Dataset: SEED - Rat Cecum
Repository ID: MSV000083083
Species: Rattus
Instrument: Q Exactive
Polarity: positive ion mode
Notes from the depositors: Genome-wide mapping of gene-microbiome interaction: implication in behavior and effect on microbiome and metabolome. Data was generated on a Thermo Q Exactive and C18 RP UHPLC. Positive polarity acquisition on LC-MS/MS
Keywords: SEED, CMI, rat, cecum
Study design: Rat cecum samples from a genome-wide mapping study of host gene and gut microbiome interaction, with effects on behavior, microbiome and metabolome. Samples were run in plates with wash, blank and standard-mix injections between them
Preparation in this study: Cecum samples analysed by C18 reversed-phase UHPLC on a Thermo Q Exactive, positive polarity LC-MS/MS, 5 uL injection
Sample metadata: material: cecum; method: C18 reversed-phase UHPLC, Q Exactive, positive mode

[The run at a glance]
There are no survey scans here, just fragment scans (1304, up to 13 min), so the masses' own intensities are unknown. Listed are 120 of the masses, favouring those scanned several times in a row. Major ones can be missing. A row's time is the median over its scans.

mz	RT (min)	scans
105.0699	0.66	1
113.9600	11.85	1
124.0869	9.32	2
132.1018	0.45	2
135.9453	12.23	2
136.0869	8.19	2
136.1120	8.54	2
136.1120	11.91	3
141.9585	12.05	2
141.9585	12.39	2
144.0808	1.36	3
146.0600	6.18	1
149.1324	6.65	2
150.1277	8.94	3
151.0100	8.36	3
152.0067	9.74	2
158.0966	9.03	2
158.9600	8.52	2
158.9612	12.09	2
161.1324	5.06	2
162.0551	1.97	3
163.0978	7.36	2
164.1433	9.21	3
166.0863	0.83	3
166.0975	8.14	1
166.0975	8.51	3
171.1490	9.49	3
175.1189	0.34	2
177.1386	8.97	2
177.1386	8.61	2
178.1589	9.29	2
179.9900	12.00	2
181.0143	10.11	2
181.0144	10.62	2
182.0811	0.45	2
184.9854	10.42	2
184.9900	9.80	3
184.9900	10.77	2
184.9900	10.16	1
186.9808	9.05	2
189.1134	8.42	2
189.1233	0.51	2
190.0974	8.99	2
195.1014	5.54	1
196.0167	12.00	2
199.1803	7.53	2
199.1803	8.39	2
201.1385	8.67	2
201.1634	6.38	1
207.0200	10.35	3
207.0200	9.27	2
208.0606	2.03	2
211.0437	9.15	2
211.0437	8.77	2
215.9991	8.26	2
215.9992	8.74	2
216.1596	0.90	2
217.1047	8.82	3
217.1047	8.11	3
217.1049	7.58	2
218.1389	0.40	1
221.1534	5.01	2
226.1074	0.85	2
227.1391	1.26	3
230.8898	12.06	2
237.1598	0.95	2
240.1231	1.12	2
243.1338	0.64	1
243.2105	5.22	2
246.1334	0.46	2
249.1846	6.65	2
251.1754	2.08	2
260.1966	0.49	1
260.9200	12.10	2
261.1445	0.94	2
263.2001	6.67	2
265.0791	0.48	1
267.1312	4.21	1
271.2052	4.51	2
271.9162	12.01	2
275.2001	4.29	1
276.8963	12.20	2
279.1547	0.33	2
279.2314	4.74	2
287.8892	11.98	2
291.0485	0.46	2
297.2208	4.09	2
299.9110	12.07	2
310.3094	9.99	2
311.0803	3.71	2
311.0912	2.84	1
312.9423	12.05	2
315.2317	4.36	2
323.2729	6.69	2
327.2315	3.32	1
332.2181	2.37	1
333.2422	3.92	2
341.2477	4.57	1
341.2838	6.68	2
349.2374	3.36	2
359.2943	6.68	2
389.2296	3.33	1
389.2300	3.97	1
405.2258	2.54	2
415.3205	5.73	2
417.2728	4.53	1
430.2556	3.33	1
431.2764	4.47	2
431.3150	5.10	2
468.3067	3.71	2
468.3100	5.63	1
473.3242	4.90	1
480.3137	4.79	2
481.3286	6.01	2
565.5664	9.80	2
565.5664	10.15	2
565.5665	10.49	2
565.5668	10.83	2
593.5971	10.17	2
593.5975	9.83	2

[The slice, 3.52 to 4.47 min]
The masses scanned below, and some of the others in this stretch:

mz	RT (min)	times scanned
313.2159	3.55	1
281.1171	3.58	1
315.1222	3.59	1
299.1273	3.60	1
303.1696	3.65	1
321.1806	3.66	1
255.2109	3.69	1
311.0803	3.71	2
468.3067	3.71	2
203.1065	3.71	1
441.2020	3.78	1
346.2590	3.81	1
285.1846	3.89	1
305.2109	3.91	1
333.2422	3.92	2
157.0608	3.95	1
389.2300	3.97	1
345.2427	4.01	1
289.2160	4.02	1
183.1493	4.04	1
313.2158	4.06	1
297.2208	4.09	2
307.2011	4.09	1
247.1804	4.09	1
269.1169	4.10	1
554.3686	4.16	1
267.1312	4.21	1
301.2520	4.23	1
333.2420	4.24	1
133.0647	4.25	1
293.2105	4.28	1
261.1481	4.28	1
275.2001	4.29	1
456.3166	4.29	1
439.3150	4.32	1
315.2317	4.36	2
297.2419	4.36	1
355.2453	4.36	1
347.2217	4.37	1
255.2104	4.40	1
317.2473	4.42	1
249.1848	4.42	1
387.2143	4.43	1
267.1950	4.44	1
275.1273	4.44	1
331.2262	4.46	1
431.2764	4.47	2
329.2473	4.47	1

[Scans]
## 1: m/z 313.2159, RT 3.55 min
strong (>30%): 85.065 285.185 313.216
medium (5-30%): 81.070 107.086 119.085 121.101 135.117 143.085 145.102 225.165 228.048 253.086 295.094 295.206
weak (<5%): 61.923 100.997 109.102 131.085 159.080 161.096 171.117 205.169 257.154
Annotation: Ion formula C21H29O2+; adduct and structure open. Likely class: Steroids and steroid derivatives.
Peaks:
313.216 = C21H29O2+ precursor
295.206 = C21H27O+ (H2O lost)
285.185 = C19H25O2+ (C2H4 lost)
257.154 = C17H21O2+ (C4H8 lost)
171.117 = C13H15+
161.096 = C11H13O+
159.080 = C11H11O+
145.102 = C11H13+
143.085 = C11H11+
135.117 = C10H15+
131.085 = C10H11+
121.101 = C9H13+
119.085 = C9H11+
109.102 = C8H13+
107.086 = C8H11+
85.065 = C5H9O+
81.070 = C6H9+

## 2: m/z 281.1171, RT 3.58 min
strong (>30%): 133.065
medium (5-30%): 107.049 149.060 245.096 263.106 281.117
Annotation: Ion formula C18H17O3+; adduct and structure open. Likely class: Furanoid lignans.
Peaks:
281.117 = C18H17O3+ precursor
263.106 = C18H15O2+ (H2O lost)
245.096 = C18H13O+ (2 H2O lost)
149.060 = C9H9O2+
133.065 = C9H9O+
107.049 = C7H7O+

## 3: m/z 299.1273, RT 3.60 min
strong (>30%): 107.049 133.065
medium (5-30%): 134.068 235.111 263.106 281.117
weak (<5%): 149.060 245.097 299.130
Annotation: Level 2: Enterolactone | C18H18O4 | [M+H]+ | O=C1OCC(Cc2cccc(O)c2)C1Cc1cccc(O)c1. Compound class: Furanoid lignans.
Peaks:
299.130 = C18H19O4+ precursor
281.117 = C18H17O3+ (H2O lost)
263.106 = C18H15O2+ (2 H2O lost)
245.097 = C18H13O+ (3 H2O lost)
235.111 = C17H15O+ (CH2O2 + H2O lost)
149.060 = C9H9O2+
133.065 = C9H9O+
107.049 = C7H7O+ (piece *Cc1cccc(O)c1)

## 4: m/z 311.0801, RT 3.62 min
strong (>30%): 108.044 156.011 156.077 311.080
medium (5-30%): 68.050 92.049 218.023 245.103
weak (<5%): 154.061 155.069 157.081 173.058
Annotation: Neutral formula C12H14N4O4S ([M+H]+); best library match Sulfadimethoxine, SMILES COc1cc(NS(=O)(=O)c2ccc(N)cc2)nc(OC)n1. Ambiguous: Sulfadoxine (COc1ncnc(NS(=O)(=O)c2ccc(N)cc2)c1OC) fits too. Belongs to Benzenoids / Benzene and substituted derivatives.
Peaks:
311.080 = C12H15N4O4S+ precursor
245.103 = C12H13N4O2+ (H2O2S lost)
218.023 = C6H8N3O4S+ (C6H7N lost)
156.077 = C6H10N3O2+
156.011 = C6H6NO2S+
154.061 = C6H8N3O2+
108.044 = C6H6NO+
92.049 = C6H6N+

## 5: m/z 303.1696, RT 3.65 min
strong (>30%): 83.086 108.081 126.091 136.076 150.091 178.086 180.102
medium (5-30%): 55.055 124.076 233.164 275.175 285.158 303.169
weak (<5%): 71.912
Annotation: Ion formula C17H23N2O3+; adduct and structure open.
Peaks:
303.169 = C17H23N2O3+ precursor
275.175 = C16H23N2O2+ (CO lost)
233.164 = C14H21N2O+ (C3H2O2 lost)
180.102 = C10H14NO2+
178.086 = C10H12NO2+
150.091 = C9H12NO+
136.076 = C8H10NO+
126.091 = C7H12NO+
124.076 = C7H10NO+
108.081 = C7H10N+
83.086 = C6H11+
55.055 = C4H7+

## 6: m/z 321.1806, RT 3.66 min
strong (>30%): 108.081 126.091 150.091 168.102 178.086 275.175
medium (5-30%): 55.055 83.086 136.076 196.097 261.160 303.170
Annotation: Likely formula C17H24N2O4 ([M+H]+, ion C17H25N2O4+).
Peaks:
303.170 = C17H23N2O3+ (H2O lost)
275.175 = C16H23N2O2+ (CH2O2 lost)
261.160 = C15H21N2O2+ (C2H4O2 lost)
196.097 = C10H14NO3+
178.086 = C10H12NO2+
168.102 = C9H14NO2+
150.091 = C9H12NO+
136.076 = C8H10NO+
126.091 = C7H12NO+
108.081 = C7H10N+
83.086 = C6H11+
55.055 = C4H7+

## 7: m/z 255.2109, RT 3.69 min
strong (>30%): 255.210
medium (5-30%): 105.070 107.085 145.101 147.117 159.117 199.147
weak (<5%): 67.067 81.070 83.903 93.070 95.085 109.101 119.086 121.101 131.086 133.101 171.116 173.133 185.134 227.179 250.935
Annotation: Ion formula C19H27+; adduct and structure open. Likely class: Steroids and steroid derivatives.
Peaks:
255.210 = C19H27+ precursor
227.179 = C17H23+ (C2H4 lost)
199.147 = C15H19+ (C4H8 lost)
173.133 = C13H17+ (C6H10 lost)
171.116 = C13H15+ (C6H12 lost)
159.117 = C12H15+ (C7H12 lost)
147.117 = C11H15+
145.101 = C11H13+
133.101 = C10H13+
131.086 = C10H11+
121.101 = C9H13+
119.086 = C9H11+
109.101 = C8H13+
107.085 = C8H11+
105.070 = C8H9+
95.085 = C7H11+
93.070 = C7H9+
81.070 = C6H9+
Structure candidates for C19H30O2 [M+H-2H2O]+, most likely first:
10% CC12C=CCC1C1C(O)CC3CC(O)CCC3(C)C1CC2
90% other

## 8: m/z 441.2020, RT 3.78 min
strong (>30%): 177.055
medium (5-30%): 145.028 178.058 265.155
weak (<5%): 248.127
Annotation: Level 3: C24H28N2O6 | [M+H]+ | Diferuloyl putrescine or isomer | COc1cc(C=CC(=O)NCCCCNC(=O)C=Cc2ccc(O)c(OC)c2)ccc1O. Belongs to Benzenoids / Phenols.
Peaks:
265.155 = C14H21N2O3+
177.055 = C10H9O3+
145.028 = C9H5O2+

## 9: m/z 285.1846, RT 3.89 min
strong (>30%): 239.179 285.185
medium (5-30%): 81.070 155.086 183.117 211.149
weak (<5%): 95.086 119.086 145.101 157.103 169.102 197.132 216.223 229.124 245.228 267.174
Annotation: Ion formula C19H25O2+; adduct and structure open.
Peaks:
285.185 = C19H25O2+ precursor
267.174 = C19H23O+ (H2O lost)
239.179 = C18H23+ (CH2O2 lost)
211.149 = C16H19+ (C3H6O2 lost)
197.132 = C15H17+ (C4H8O2 lost)
183.117 = C14H15+
169.102 = C13H13+
155.086 = C12H11+
145.101 = C11H13+
119.086 = C9H11+
95.086 = C7H11+
81.070 = C6H9+

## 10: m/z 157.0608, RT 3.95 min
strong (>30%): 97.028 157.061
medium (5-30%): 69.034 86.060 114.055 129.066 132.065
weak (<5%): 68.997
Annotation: Likely formula C6H8N2O3 ([M+H]+, ion C6H9N2O3+). Likely class: Diazines.
Peaks:
157.061 = C6H9N2O3+ precursor
129.066 = C5H9N2O2+ (CO lost)
114.055 = C5H8NO2+ (HNCO lost)
97.028 = C5H5O2+ (CH4N2O lost)
86.060 = C4H8NO+ (C2HNO2 lost)
69.034 = C4H5O+ (C2H4N2O2 lost)
68.997 = C3HO2+ (C3H8N2O lost)
Structure candidates for C6H8N2O3 [M+H]+, most likely first:
44% 5-ethyl-1,3-diazinane-2,4,6-trione, CCC1C(=O)NC(=O)NC1=O
9% 6-(hydroxymethylidene)-5-methyl-1,3-diazinane-2,4-dione, CC1C(=O)NC(=O)NC1=CO
4% 4-methyl-2,6-dioxo-1,3-diazinane-5-carbaldehyde, CC1NC(=O)NC(=O)C1C=O
43% other

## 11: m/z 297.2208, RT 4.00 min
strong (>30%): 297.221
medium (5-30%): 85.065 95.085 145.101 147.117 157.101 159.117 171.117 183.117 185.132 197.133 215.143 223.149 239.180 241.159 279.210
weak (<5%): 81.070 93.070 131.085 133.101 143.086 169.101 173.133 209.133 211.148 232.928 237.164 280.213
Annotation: Ion formula C21H29O+; adduct and structure open.
Peaks:
297.221 = C21H29O+ precursor
279.210 = C21H27+ (H2O lost)
241.159 = C17H21O+ (C4H8 lost)
239.180 = C18H23+ (C3H6O lost)
237.164 = C18H21+ (C3H8O lost)
223.149 = C17H19+ (C4H10O lost)
215.143 = C15H19O+ (C6H10 lost)
211.148 = C16H19+ (C5H10O lost)
209.133 = C16H17+ (C5H12O lost)
197.133 = C15H17+
185.132 = C14H17+
183.117 = C14H15+
173.133 = C13H17+
171.117 = C13H15+
169.101 = C13H13+
159.117 = C12H15+
157.101 = C12H13+
147.117 = C11H15+
145.101 = C11H13+
143.086 = C11H11+
133.101 = C10H13+
131.085 = C10H11+
95.085 = C7H11+
93.070 = C7H9+
85.065 = C5H9O+
81.070 = C6H9+

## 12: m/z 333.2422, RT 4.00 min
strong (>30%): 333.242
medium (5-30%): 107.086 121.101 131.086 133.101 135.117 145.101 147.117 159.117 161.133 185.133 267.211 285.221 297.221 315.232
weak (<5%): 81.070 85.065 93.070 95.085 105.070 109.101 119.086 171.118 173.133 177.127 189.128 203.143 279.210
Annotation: Likely formula C21H32O3 ([M+H]+, ion C21H33O3+). Likely class: Steroids and steroid derivatives.
Peaks:
333.242 = C21H33O3+ precursor
315.232 = C21H31O2+ (H2O lost)
297.221 = C21H29O+ (2 H2O lost)
285.221 = C20H29O+ (CH4O2 lost)
279.210 = C21H27+ (3 H2O lost)
267.211 = C20H27+
203.143 = C14H19O+
189.128 = C13H17O+
185.133 = C14H17+
177.127 = C12H17O+
173.133 = C13H17+
171.118 = C13H15+
161.133 = C12H17+
159.117 = C12H15+
147.117 = C11H15+
145.101 = C11H13+
135.117 = C10H15+
133.101 = C10H13+
131.086 = C10H11+
121.101 = C9H13+
119.086 = C9H11+
109.101 = C8H13+
107.086 = C8H11+
105.070 = C8H9+
95.085 = C7H11+
93.070 = C7H9+
85.065 = C5H9O+
81.070 = C6H9+

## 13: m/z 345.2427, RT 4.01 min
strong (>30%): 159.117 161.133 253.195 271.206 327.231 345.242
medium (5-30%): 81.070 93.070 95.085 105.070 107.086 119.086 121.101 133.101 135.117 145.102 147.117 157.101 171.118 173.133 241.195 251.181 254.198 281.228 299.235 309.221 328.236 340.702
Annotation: Ion formula C22H33O3+; adduct and structure open.
Peaks:
345.242 = C22H33O3+ precursor
327.231 = C22H31O2+ (H2O lost)
309.221 = C22H29O+ (2 H2O lost)
271.206 = C19H27O+ (C3H6O2 lost)
253.195 = C19H25+ (C3H8O3 lost)
241.195 = C18H25+
173.133 = C13H17+
171.118 = C13H15+
161.133 = C12H17+
159.117 = C12H15+
157.101 = C12H13+
147.117 = C11H15+
145.102 = C11H13+
135.117 = C10H15+
133.101 = C10H13+
121.101 = C9H13+
119.086 = C9H11+
107.086 = C8H11+
105.070 = C8H9+
95.085 = C7H11+
93.070 = C7H9+
81.070 = C6H9+

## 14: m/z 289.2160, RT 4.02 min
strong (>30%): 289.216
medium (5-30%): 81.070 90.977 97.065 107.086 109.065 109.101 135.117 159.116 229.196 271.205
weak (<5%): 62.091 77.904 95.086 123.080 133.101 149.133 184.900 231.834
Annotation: Ion formula C19H29O2+; adduct and structure open. Likely class: Steroids and steroid derivatives.
Peaks:
289.216 = C19H29O2+ precursor
271.205 = C19H27O+ (H2O lost)
229.196 = C17H25+ (C2H4O2 lost)
159.116 = C12H15+
149.133 = C11H17+
135.117 = C10H15+
133.101 = C10H13+
123.080 = C8H11O+
109.101 = C8H13+
109.065 = C7H9O+
107.086 = C8H11+
97.065 = C6H9O+
95.086 = C7H11+
81.070 = C6H9+
Structure candidates for C19H28O2 [M+H]+, most likely first:
21% androstanedione, CC12CCC3C(CCC4CC(=O)CCC43C)C1CCC2=O
8% CC12CCC3C(CCC4C(=O)CCCC43C)C1CCC2=O
8% CC12CCC3C(CCC4CCC(=O)CC43C)C1CCC2=O
7% CC12CC(=O)C3C(CCC4CCCCC43C)C1CCC2=O
56% other

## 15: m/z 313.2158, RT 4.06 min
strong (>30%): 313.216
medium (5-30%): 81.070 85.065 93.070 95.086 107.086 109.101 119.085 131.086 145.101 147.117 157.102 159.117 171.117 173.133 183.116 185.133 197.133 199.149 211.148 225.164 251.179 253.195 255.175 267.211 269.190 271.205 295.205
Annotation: Ion formula C21H29O2+; adduct and structure open.
Peaks:
313.216 = C21H29O2+ precursor
295.205 = C21H27O+ (H2O lost)
271.205 = C19H27O+ (C2H2O lost)
269.190 = C19H25O+ (C2H4O lost)
267.211 = C20H27+ (CH2O2 lost)
255.175 = C18H23O+ (C3H6O lost)
253.195 = C19H25+ (C2H4O2 lost)
251.179 = C19H23+ (C2H6O2 lost)
225.164 = C17H21+ (C4H8O2 lost)
211.148 = C16H19+
199.149 = C15H19+
197.133 = C15H17+
185.133 = C14H17+
183.116 = C14H15+
173.133 = C13H17+
171.117 = C13H15+
159.117 = C12H15+
157.102 = C12H13+
147.117 = C11H15+
145.101 = C11H13+
131.086 = C10H11+
119.085 = C9H11+
109.101 = C8H13+
107.086 = C8H11+
95.086 = C7H11+
93.070 = C7H9+
85.065 = C5H9O+
81.070 = C6H9+

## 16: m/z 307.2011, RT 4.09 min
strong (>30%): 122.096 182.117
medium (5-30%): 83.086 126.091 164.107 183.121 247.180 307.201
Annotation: Tentative composition C17H27N2O3+.
Peaks:
307.201 = C17H27N2O3+ precursor
247.180 = C15H23N2O+ (C2H4O2 lost)
182.117 = C10H16NO2+
164.107 = C10H14NO+
126.091 = C7H12NO+
122.096 = C8H12N+
83.086 = C6H11+

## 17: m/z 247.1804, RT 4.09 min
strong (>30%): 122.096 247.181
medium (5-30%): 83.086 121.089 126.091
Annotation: Ion formula C15H23N2O+; adduct and structure open.
Peaks:
247.181 = C15H23N2O+ precursor
126.091 = C7H12NO+
122.096 = C8H12N+
83.086 = C6H11+

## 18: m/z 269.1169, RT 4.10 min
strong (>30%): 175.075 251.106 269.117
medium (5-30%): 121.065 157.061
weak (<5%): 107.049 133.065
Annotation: Ion formula C17H17O3+; adduct and structure open.
Peaks:
269.117 = C17H17O3+ precursor
251.106 = C17H15O2+ (H2O lost)
175.075 = C11H11O2+ (C6H6O lost)
133.065 = C9H9O+
121.065 = C8H9O+
107.049 = C7H7O+

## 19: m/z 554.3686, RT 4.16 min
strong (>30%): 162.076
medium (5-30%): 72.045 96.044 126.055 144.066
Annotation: Ion formula C30H52NO8+; adduct and structure open. Likely class: Steroids and steroid derivatives.
Peaks:
162.076 = C6H12NO4+
144.066 = C6H10NO3+
126.055 = C6H8NO2+
96.044 = C5H6NO+
72.045 = C3H6NO+

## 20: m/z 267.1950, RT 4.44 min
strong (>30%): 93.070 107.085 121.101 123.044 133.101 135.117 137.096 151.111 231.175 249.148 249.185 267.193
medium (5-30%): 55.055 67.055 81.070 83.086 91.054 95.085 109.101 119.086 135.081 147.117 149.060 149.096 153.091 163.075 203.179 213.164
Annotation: Ion formula C16H27O3+; adduct and structure open.
Peaks:
267.193 = C16H27O3+ precursor
249.185 = C16H25O2+ (H2O lost)
231.175 = C16H23O+ (2 H2O lost)
213.164 = C16H21+ (3 H2O lost)
203.179 = C15H23+ (CH2O2 + H2O lost)
153.091 = C9H13O2+
151.111 = C10H15O+
149.096 = C10H13O+
147.117 = C11H15+
137.096 = C9H13O+
135.117 = C10H15+
135.081 = C9H11O+
133.101 = C10H13+
123.044 = C7H7O2+
121.101 = C9H13+
119.086 = C9H11+
109.101 = C8H13+
107.085 = C8H11+
95.085 = C7H11+
93.070 = C7H9+
91.054 = C7H7+
83.086 = C6H11+
81.070 = C6H9+
67.055 = C5H7+
55.055 = C4H7+

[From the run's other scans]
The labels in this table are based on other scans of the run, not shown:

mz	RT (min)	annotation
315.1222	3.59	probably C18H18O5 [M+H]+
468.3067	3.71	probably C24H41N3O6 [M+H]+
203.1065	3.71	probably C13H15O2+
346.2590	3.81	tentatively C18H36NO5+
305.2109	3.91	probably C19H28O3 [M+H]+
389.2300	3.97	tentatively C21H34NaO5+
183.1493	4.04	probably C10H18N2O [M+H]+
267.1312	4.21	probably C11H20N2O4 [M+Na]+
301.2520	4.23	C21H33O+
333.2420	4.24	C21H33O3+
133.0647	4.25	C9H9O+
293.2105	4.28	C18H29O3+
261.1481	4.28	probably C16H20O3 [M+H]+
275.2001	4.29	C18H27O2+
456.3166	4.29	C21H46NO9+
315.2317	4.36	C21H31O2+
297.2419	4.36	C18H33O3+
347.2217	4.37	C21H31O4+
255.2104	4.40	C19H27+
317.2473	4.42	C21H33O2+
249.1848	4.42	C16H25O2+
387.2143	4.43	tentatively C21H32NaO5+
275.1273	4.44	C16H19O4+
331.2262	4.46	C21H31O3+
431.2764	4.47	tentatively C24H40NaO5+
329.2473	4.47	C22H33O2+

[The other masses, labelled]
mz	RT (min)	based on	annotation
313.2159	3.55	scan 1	C21H29O2+
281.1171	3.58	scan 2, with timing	probably [M+H-H2O]+ of the molecule that gives 299.1273 (putatively Enterolactone)
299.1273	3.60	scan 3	putatively Enterolactone, C18H18O4 [M+H]+
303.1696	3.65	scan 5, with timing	probably [M+H-H2O]+ of the molecule that gives 321.1806 (C17H24N2O4)
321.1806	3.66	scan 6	probably C17H24N2O4 [M+H]+
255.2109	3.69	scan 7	C19H27+
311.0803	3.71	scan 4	putatively Sulfadimethoxine or an isomer, C12H14N4O4S [M+H]+, often an added standard
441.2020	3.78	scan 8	tentatively Diferuloyl putrescine or an isomer, C24H28N2O6 [M+H]+
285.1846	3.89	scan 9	C19H25O2+
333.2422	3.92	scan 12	probably C21H32O3 [M+H]+
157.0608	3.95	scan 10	probably C6H8N2O3 [M+H]+
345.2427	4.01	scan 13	C22H33O3+
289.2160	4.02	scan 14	C19H29O2+
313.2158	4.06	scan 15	C21H29O2+
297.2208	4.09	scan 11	C21H29O+
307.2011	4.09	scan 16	tentatively C17H27N2O3+
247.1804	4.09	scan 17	C15H23N2O+
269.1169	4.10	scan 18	C17H17O3+
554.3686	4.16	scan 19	C30H52NO8+
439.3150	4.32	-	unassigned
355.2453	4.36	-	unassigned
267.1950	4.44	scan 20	C16H27O3+

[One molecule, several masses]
- At 3.60 min, 2 masses probably come from one molecule, putatively Enterolactone (C18H18O4): 299.1273 [M+H]+ and 281.1171 [M+H-H2O]+.
- At 3.66 min, 2 masses probably come from one molecule, C17H24N2O4: 321.1806 [M+H]+ and 303.1696 [M+H-H2O]+.